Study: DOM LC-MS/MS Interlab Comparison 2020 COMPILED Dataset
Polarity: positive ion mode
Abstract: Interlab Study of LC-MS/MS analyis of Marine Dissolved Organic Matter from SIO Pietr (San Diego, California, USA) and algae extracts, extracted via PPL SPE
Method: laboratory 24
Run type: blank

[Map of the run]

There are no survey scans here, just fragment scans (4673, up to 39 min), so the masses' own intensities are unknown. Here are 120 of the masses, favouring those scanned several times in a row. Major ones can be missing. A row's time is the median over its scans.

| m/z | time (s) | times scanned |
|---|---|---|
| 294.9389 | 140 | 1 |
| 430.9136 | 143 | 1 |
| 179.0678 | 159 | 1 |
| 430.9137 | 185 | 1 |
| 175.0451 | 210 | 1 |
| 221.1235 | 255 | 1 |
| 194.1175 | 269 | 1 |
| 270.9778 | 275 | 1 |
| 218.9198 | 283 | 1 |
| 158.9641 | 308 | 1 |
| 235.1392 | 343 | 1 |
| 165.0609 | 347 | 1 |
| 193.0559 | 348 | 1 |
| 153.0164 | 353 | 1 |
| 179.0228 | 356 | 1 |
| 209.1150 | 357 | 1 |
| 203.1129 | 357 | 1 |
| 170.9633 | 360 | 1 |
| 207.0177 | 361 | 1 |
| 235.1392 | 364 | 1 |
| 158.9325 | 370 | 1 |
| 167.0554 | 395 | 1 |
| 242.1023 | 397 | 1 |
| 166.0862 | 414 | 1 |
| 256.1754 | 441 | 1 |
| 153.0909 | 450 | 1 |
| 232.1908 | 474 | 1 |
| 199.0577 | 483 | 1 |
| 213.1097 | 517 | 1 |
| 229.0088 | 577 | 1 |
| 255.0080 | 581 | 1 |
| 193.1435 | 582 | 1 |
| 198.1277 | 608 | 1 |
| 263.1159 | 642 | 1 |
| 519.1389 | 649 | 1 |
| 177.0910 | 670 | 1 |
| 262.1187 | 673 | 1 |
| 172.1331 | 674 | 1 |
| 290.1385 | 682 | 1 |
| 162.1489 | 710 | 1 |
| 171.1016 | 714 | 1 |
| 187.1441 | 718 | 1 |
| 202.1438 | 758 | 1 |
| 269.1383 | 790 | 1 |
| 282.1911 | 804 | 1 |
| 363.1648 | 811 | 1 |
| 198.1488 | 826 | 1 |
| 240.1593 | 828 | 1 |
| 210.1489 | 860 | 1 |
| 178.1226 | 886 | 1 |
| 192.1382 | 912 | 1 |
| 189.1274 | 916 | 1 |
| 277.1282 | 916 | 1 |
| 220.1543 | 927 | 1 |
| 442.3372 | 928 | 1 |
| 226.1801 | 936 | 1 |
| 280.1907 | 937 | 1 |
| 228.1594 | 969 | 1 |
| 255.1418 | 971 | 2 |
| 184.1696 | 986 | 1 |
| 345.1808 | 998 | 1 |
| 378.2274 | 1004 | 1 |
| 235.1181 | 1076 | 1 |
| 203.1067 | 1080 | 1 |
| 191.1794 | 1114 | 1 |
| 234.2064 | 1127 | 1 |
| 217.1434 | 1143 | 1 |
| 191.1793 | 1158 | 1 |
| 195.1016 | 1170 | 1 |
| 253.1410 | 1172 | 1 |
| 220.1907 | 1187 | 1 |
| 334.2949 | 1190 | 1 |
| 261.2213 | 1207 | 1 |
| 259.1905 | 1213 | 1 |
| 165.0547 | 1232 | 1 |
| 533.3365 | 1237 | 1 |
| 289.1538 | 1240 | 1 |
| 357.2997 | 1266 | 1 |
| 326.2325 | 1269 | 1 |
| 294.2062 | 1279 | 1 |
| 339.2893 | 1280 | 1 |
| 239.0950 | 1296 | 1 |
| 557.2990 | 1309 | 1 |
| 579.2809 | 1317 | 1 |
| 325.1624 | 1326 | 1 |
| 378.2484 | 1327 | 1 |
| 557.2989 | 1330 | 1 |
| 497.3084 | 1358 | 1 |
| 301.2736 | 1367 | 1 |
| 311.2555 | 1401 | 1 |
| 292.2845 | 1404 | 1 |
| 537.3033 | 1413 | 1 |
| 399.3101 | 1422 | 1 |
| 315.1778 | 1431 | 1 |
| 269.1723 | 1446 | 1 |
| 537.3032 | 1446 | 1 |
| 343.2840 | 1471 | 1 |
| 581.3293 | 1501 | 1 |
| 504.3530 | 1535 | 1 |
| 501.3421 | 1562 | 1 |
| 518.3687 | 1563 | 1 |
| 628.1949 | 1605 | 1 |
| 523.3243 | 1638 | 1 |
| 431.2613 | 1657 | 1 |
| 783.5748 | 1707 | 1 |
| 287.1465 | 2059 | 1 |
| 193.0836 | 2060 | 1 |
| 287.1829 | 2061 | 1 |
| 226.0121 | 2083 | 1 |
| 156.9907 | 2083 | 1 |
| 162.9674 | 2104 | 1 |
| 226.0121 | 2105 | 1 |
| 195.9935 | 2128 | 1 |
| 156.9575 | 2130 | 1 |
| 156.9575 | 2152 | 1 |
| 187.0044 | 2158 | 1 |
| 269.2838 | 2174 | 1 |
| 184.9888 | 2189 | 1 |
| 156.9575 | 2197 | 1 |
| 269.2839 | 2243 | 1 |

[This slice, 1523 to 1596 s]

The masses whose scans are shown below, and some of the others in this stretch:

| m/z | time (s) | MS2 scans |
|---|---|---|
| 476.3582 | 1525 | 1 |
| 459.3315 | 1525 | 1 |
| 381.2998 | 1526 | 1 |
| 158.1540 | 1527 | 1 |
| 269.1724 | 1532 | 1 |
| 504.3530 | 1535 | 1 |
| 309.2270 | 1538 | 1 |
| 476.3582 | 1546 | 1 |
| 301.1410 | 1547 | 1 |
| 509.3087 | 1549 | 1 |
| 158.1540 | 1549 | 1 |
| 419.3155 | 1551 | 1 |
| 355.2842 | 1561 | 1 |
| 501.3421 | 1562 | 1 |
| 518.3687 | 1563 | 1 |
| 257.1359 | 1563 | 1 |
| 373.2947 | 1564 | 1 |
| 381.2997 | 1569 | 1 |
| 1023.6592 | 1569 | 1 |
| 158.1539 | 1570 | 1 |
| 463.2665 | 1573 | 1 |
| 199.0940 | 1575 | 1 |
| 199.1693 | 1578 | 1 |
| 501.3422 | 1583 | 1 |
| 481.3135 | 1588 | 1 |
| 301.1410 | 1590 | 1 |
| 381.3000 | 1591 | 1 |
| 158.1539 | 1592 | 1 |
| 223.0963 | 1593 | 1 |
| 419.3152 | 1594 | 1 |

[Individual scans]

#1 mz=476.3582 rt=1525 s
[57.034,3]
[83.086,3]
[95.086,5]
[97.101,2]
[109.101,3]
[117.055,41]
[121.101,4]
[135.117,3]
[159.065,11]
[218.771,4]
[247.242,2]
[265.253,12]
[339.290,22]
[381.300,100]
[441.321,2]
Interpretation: Likely formula C25H46O7 ([M+NH4]+, ion C25H50NO7+). Confidence 0.99.
Chance of each structure for C25H46O7 [M+NH4]+: CCCCCCCCCCCCCCCC(CC(=O)OC(CO)COC(C)=O)OC(C)=O: 9%; something else: 91%
Peaks: m/z 95.086 C7H11+; m/z 117.055 C5H9O3+; m/z 159.065 C7H11O4+; m/z 265.253 C18H33O+; m/z 339.290 C21H39O3+; m/z 381.300 C23H41O4+

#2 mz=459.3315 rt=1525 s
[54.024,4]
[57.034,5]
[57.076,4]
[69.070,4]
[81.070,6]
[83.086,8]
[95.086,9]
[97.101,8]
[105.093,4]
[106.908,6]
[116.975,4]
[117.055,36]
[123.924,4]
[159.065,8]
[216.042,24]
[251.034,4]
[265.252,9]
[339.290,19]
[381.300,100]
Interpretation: Elutes with scan 1, and the two masses fit one molecule, C25H46O7, as [M+NH4]+ there and [M+H]+ here. The ion is then C25H47O7+.
Chance of each structure for C25H46O7 [M+H]+: CCCCCCCCCCCCCCCC(CC(=O)OC(CO)COC(C)=O)OC(C)=O: 9%; something else: 91%
Peaks: m/z 57.034 C3H5O+; m/z 81.070 C6H9+; m/z 83.086 C6H11+; m/z 95.086 C7H11+; m/z 97.101 C7H13+; m/z 117.055 C5H9O3+; m/z 159.065 C7H11O4+; m/z 265.252 C18H33O+; m/z 339.290 C21H39O3+; m/z 381.300 C23H41O4+

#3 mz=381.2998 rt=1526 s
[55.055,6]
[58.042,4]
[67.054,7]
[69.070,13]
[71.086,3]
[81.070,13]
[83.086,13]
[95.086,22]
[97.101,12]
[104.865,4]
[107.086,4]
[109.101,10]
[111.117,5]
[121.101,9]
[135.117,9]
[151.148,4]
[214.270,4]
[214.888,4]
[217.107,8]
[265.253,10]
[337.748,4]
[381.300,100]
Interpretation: Ion formula probably C23H41O4+.
Peaks: m/z 55.055 C4H7+; m/z 67.054 C5H7+; m/z 69.070 C5H9+; m/z 71.086 C5H11+; m/z 81.070 C6H9+; m/z 83.086 C6H11+; m/z 95.086 C7H11+; m/z 97.101 C7H13+; m/z 107.086 C8H11+; m/z 109.101 C8H13+; m/z 111.117 C8H15+; m/z 121.101 C9H13+; m/z 135.117 C10H15+; m/z 151.148 C11H19+; m/z 265.253 C18H33O+; m/z 381.300 precursor

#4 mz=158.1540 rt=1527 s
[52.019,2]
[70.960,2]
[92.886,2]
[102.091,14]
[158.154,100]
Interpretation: Likely formula C9H19NO ([M+H]+, ion C9H20NO+). Confidence 0.92.
Peaks: m/z 102.091 C5H12NO+; m/z 158.154 precursor

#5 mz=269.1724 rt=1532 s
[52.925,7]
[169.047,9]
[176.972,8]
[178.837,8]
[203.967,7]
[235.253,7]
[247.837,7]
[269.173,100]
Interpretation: Tentatively the lipid MG 10:0 (C13H26O4, [M+Na]+).

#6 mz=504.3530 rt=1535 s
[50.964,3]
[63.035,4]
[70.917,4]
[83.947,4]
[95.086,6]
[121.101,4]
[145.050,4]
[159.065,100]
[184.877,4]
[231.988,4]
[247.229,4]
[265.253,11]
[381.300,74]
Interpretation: Likely formula C26H46O8 ([M+NH4]+, ion C26H50NO8+). Confidence 0.91.
Peaks: m/z 95.086 C7H11+; m/z 159.065 C7H11O4+; m/z 265.253 C18H33O+; m/z 381.300 C23H41O4+

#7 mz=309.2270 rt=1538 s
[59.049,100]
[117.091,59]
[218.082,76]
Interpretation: Tentatively PPG (5), CC(O)COC(C)COC(C)COC(C)COC(C)CO or a related isomer (C15H32O6, [M+H]+). Confidence 0.54. Likely class: Organooxygen compounds.
Chance of each structure for C15H32O6 [M+H]+: PPG (5), CC(O)COC(C)COC(C)COC(C)COC(C)CO: 48%; OCCCOCCCOCCCOCCCOCCCO: 6%; CC(O)COC(C)COCC(C)OCC(C)OCC(C)O: 6%; something else: 40%
Peaks: m/z 59.049 C3H7O+; m/z 117.091 C6H13O2+

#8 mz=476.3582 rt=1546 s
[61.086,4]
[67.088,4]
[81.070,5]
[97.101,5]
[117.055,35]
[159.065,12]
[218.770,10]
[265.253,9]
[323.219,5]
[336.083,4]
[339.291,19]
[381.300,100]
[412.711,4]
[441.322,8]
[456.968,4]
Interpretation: Likely formula C25H46O7 ([M+NH4]+, ion C25H50NO7+). Confidence 0.96.
Chance of each structure for C25H46O7 [M+NH4]+: CCCCCCCCCCCCCCCC(CC(=O)OC(CO)COC(C)=O)OC(C)=O: 9%; something else: 91%
Peaks: m/z 81.070 C6H9+; m/z 97.101 C7H13+; m/z 117.055 C5H9O3+; m/z 159.065 C7H11O4+; m/z 265.253 C18H33O+; m/z 381.300 C23H41O4+; m/z 441.322 C25H45O6+

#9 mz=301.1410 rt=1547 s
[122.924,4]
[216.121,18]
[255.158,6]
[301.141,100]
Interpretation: Composition C16H22NaO4+; not identified further. Another ion of the same compound would help confirm this.

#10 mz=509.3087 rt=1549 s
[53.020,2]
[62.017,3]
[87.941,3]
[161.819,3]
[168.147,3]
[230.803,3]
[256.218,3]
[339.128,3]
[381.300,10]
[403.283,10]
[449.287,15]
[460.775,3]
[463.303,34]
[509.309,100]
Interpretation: Likely formula C26H46O8 ([M+Na]+, ion C26H46NaO8+). Confidence 0.95.
Peaks: m/z 381.300 C23H41O4+; m/z 403.283 C23H40NaO4+; m/z 449.287 C24H42NaO6+; m/z 463.303 C25H44NaO6+; m/z 509.309 precursor

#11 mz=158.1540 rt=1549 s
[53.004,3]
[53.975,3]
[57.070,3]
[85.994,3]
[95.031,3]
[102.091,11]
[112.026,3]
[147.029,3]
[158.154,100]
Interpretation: Likely formula C9H19NO ([M+H]+, ion C9H20NO+).

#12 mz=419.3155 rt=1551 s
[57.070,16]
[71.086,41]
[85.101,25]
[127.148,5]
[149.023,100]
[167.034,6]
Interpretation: Level 4: C26H43O4+.
Peaks: m/z 57.070 C4H9+; m/z 71.086 C5H11+; m/z 85.101 C6H13+; m/z 127.148 C9H19+; m/z 149.023 C8H5O3+; m/z 167.034 C8H7O4+

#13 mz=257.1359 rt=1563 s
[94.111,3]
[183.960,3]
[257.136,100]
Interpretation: Ion formula probably C11H22NaO5+. This scan alone may not settle the call.

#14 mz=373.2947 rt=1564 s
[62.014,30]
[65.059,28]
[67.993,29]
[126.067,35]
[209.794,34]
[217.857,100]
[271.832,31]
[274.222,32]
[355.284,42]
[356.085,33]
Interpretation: Ion formula probably C21H41O5+. This scan alone may not settle the call.

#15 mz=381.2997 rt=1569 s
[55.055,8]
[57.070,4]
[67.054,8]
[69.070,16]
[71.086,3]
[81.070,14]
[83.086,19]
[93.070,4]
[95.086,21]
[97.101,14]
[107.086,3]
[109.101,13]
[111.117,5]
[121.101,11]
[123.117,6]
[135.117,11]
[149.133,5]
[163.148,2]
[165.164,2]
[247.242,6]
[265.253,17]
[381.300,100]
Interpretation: Composition C23H41O4+; not identified further. Confidence 1.00. Likely class: Glycerolipids.
Peaks: m/z 55.055 C4H7+; m/z 57.070 C4H9+; m/z 67.054 C5H7+; m/z 69.070 C5H9+; m/z 71.086 C5H11+; m/z 81.070 C6H9+; m/z 83.086 C6H11+; m/z 93.070 C7H9+; m/z 95.086 C7H11+; m/z 97.101 C7H13+; m/z 107.086 C8H11+; m/z 109.101 C8H13+; m/z 111.117 C8H15+; m/z 121.101 C9H13+; m/z 123.117 C9H15+; m/z 135.117 C10H15+; m/z 149.133 C11H17+; m/z 163.148 C12H19+; m/z 165.164 C12H21+; m/z 247.242 C18H31+; m/z 265.253 C18H33O+; m/z 381.300 precursor

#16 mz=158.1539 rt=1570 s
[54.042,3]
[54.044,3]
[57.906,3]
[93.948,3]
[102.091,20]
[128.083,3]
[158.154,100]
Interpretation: Likely formula C9H19NO ([M+H]+, ion C9H20NO+). Confidence 0.95.
Peaks: m/z 102.091 C5H12NO+; m/z 158.154 precursor

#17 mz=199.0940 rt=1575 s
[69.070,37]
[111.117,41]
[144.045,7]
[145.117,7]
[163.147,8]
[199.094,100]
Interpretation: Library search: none. No formula scored well. Low-mass fragments fit 69.070 C5H9+.

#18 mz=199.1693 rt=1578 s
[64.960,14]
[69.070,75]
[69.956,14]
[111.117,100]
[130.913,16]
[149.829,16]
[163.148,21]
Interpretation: Likely formula C12H22O2 ([M+H]+, ion C12H23O2+). Confidence 0.96.
Chance of each structure for C12H22O2 [M+H]+: 1-Octen-3-yl butyrate, C=CC(CCCCC)OC(=O)CCC: 22%; something else: 78%
Peaks: m/z 69.070 C5H9+; m/z 111.117 C8H15+; m/z 163.148 C12H19+

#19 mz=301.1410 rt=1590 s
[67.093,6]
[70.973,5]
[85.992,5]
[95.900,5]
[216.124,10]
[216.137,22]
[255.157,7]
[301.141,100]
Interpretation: Composition C16H22NaO4+; not identified further. Another ion of the same compound would help confirm this.

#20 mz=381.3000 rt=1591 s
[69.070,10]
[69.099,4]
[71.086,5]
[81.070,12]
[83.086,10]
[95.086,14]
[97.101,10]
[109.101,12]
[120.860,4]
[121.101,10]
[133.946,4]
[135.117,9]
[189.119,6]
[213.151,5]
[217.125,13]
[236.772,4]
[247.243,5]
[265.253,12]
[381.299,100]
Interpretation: Composition C23H41O4+; not identified further. Confidence 0.97.
Peaks: m/z 69.070 C5H9+; m/z 71.086 C5H11+; m/z 81.070 C6H9+; m/z 83.086 C6H11+; m/z 95.086 C7H11+; m/z 97.101 C7H13+; m/z 109.101 C8H13+; m/z 121.101 C9H13+; m/z 135.117 C10H15+; m/z 247.243 C18H31+; m/z 265.253 C18H33O+; m/z 381.299 precursor

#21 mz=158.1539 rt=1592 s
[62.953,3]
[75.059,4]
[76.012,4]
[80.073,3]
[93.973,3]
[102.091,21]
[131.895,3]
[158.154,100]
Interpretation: Likely formula C9H19NO ([M+H]+, ion C9H20NO+). Confidence 0.92.
Peaks: m/z 102.091 C5H12NO+; m/z 158.154 precursor

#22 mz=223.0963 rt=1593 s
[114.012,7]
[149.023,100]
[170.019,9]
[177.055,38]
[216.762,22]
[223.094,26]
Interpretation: Likely formula C12H14O4 ([M+H]+, ion C12H15O4+). Confidence 0.90.
Chance of each structure for C12H14O4 [M+H]+: Diethyl phthalate, CCOC(=O)c1ccccc1C(=O)OCC: 48%; something else: 52%
Peaks: m/z 149.023 C8H5O3+; m/z 177.055 C10H9O3+; m/z 223.094 precursor

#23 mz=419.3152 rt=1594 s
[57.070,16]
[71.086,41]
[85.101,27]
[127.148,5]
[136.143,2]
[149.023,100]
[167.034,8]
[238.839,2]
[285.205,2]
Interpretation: The ion is best explained as C26H43O4+.
Peaks: m/z 57.070 C4H9+; m/z 71.086 C5H11+; m/z 85.101 C6H13+; m/z 127.148 C9H19+; m/z 149.023 C8H5O3+; m/z 167.034 C8H7O4+

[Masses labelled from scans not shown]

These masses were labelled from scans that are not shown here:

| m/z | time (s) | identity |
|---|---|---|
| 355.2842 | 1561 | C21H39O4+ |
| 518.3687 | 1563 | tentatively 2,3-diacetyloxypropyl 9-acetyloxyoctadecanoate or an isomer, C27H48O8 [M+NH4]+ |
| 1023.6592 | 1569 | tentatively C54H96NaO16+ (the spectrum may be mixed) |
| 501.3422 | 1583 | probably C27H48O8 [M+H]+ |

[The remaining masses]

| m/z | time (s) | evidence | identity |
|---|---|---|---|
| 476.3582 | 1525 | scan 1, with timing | probably [M+NH4]+ of the molecule that gives 459.3315 (C25H46O7) |
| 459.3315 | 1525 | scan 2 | probably C25H46O7 [M+H]+ |
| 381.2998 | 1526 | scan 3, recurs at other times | tentatively C23H41O4+ (perhaps background, or a peak's tail) |
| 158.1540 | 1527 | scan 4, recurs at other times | probably C9H19NO [M+H]+ (perhaps background, or a peak's tail) |
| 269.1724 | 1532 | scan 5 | tentatively MG 10:0, C13H26O4 [M+Na]+ |
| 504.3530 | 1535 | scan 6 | probably C26H46O8 [M+NH4]+ |
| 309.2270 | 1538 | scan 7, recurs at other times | tentatively PPG (5) or an isomer, C15H32O6 [M+H]+, usually a lab contaminant (perhaps background, or a peak's tail) |
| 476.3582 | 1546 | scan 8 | probably C25H46O7 [M+NH4]+ |
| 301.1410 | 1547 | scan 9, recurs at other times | probably C16H22NaO4+ (perhaps background, or a peak's tail) |
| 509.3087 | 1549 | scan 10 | probably C26H46O8 [M+Na]+ |
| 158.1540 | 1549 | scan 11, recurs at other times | probably C9H19NO [M+H]+ (perhaps background, or a peak's tail) |
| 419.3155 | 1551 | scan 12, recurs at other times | C26H43O4+ (perhaps background, or a peak's tail) |
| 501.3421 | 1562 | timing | probably [M+H]+ of the molecule that gives 518.3687 (C27H48O8) |
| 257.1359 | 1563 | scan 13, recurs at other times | tentatively C11H22NaO5+ (perhaps background, or a peak's tail) |
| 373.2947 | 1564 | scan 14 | tentatively C21H41O5+ |
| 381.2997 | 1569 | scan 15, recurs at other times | C23H41O4+ (perhaps background, or a peak's tail) |
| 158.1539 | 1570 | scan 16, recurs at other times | probably C9H19NO [M+H]+ (perhaps background, or a peak's tail) |
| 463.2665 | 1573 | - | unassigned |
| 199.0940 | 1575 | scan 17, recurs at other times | unassigned (perhaps background, or a peak's tail) |
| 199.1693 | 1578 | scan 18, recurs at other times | probably C12H22O2 [M+H]+ (perhaps background, or a peak's tail) |
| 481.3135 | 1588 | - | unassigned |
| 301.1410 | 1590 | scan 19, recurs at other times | probably C16H22NaO4+ (perhaps background, or a peak's tail) |
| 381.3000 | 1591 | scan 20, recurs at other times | C23H41O4+ (perhaps background, or a peak's tail) |
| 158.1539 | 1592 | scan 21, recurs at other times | probably C9H19NO [M+H]+ (perhaps background, or a peak's tail) |
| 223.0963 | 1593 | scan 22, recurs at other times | probably C12H14O4 [M+H]+ (perhaps background, or a peak's tail) |
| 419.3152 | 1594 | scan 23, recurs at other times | C26H43O4+ (perhaps background, or a peak's tail) |

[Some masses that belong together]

- At 1525 s, 2 masses probably come from one molecule, C25H46O7: 459.3315 [M+H]+ and 476.3582 [M+NH4]+.
- At 1563 s, 2 masses probably come from one molecule, tentatively 2,3-diacetyloxypropyl 9-acetyloxyoctadecanoate or an isomer (C27H48O8): 518.3687 [M+NH4]+ and 501.3421 [M+H]+.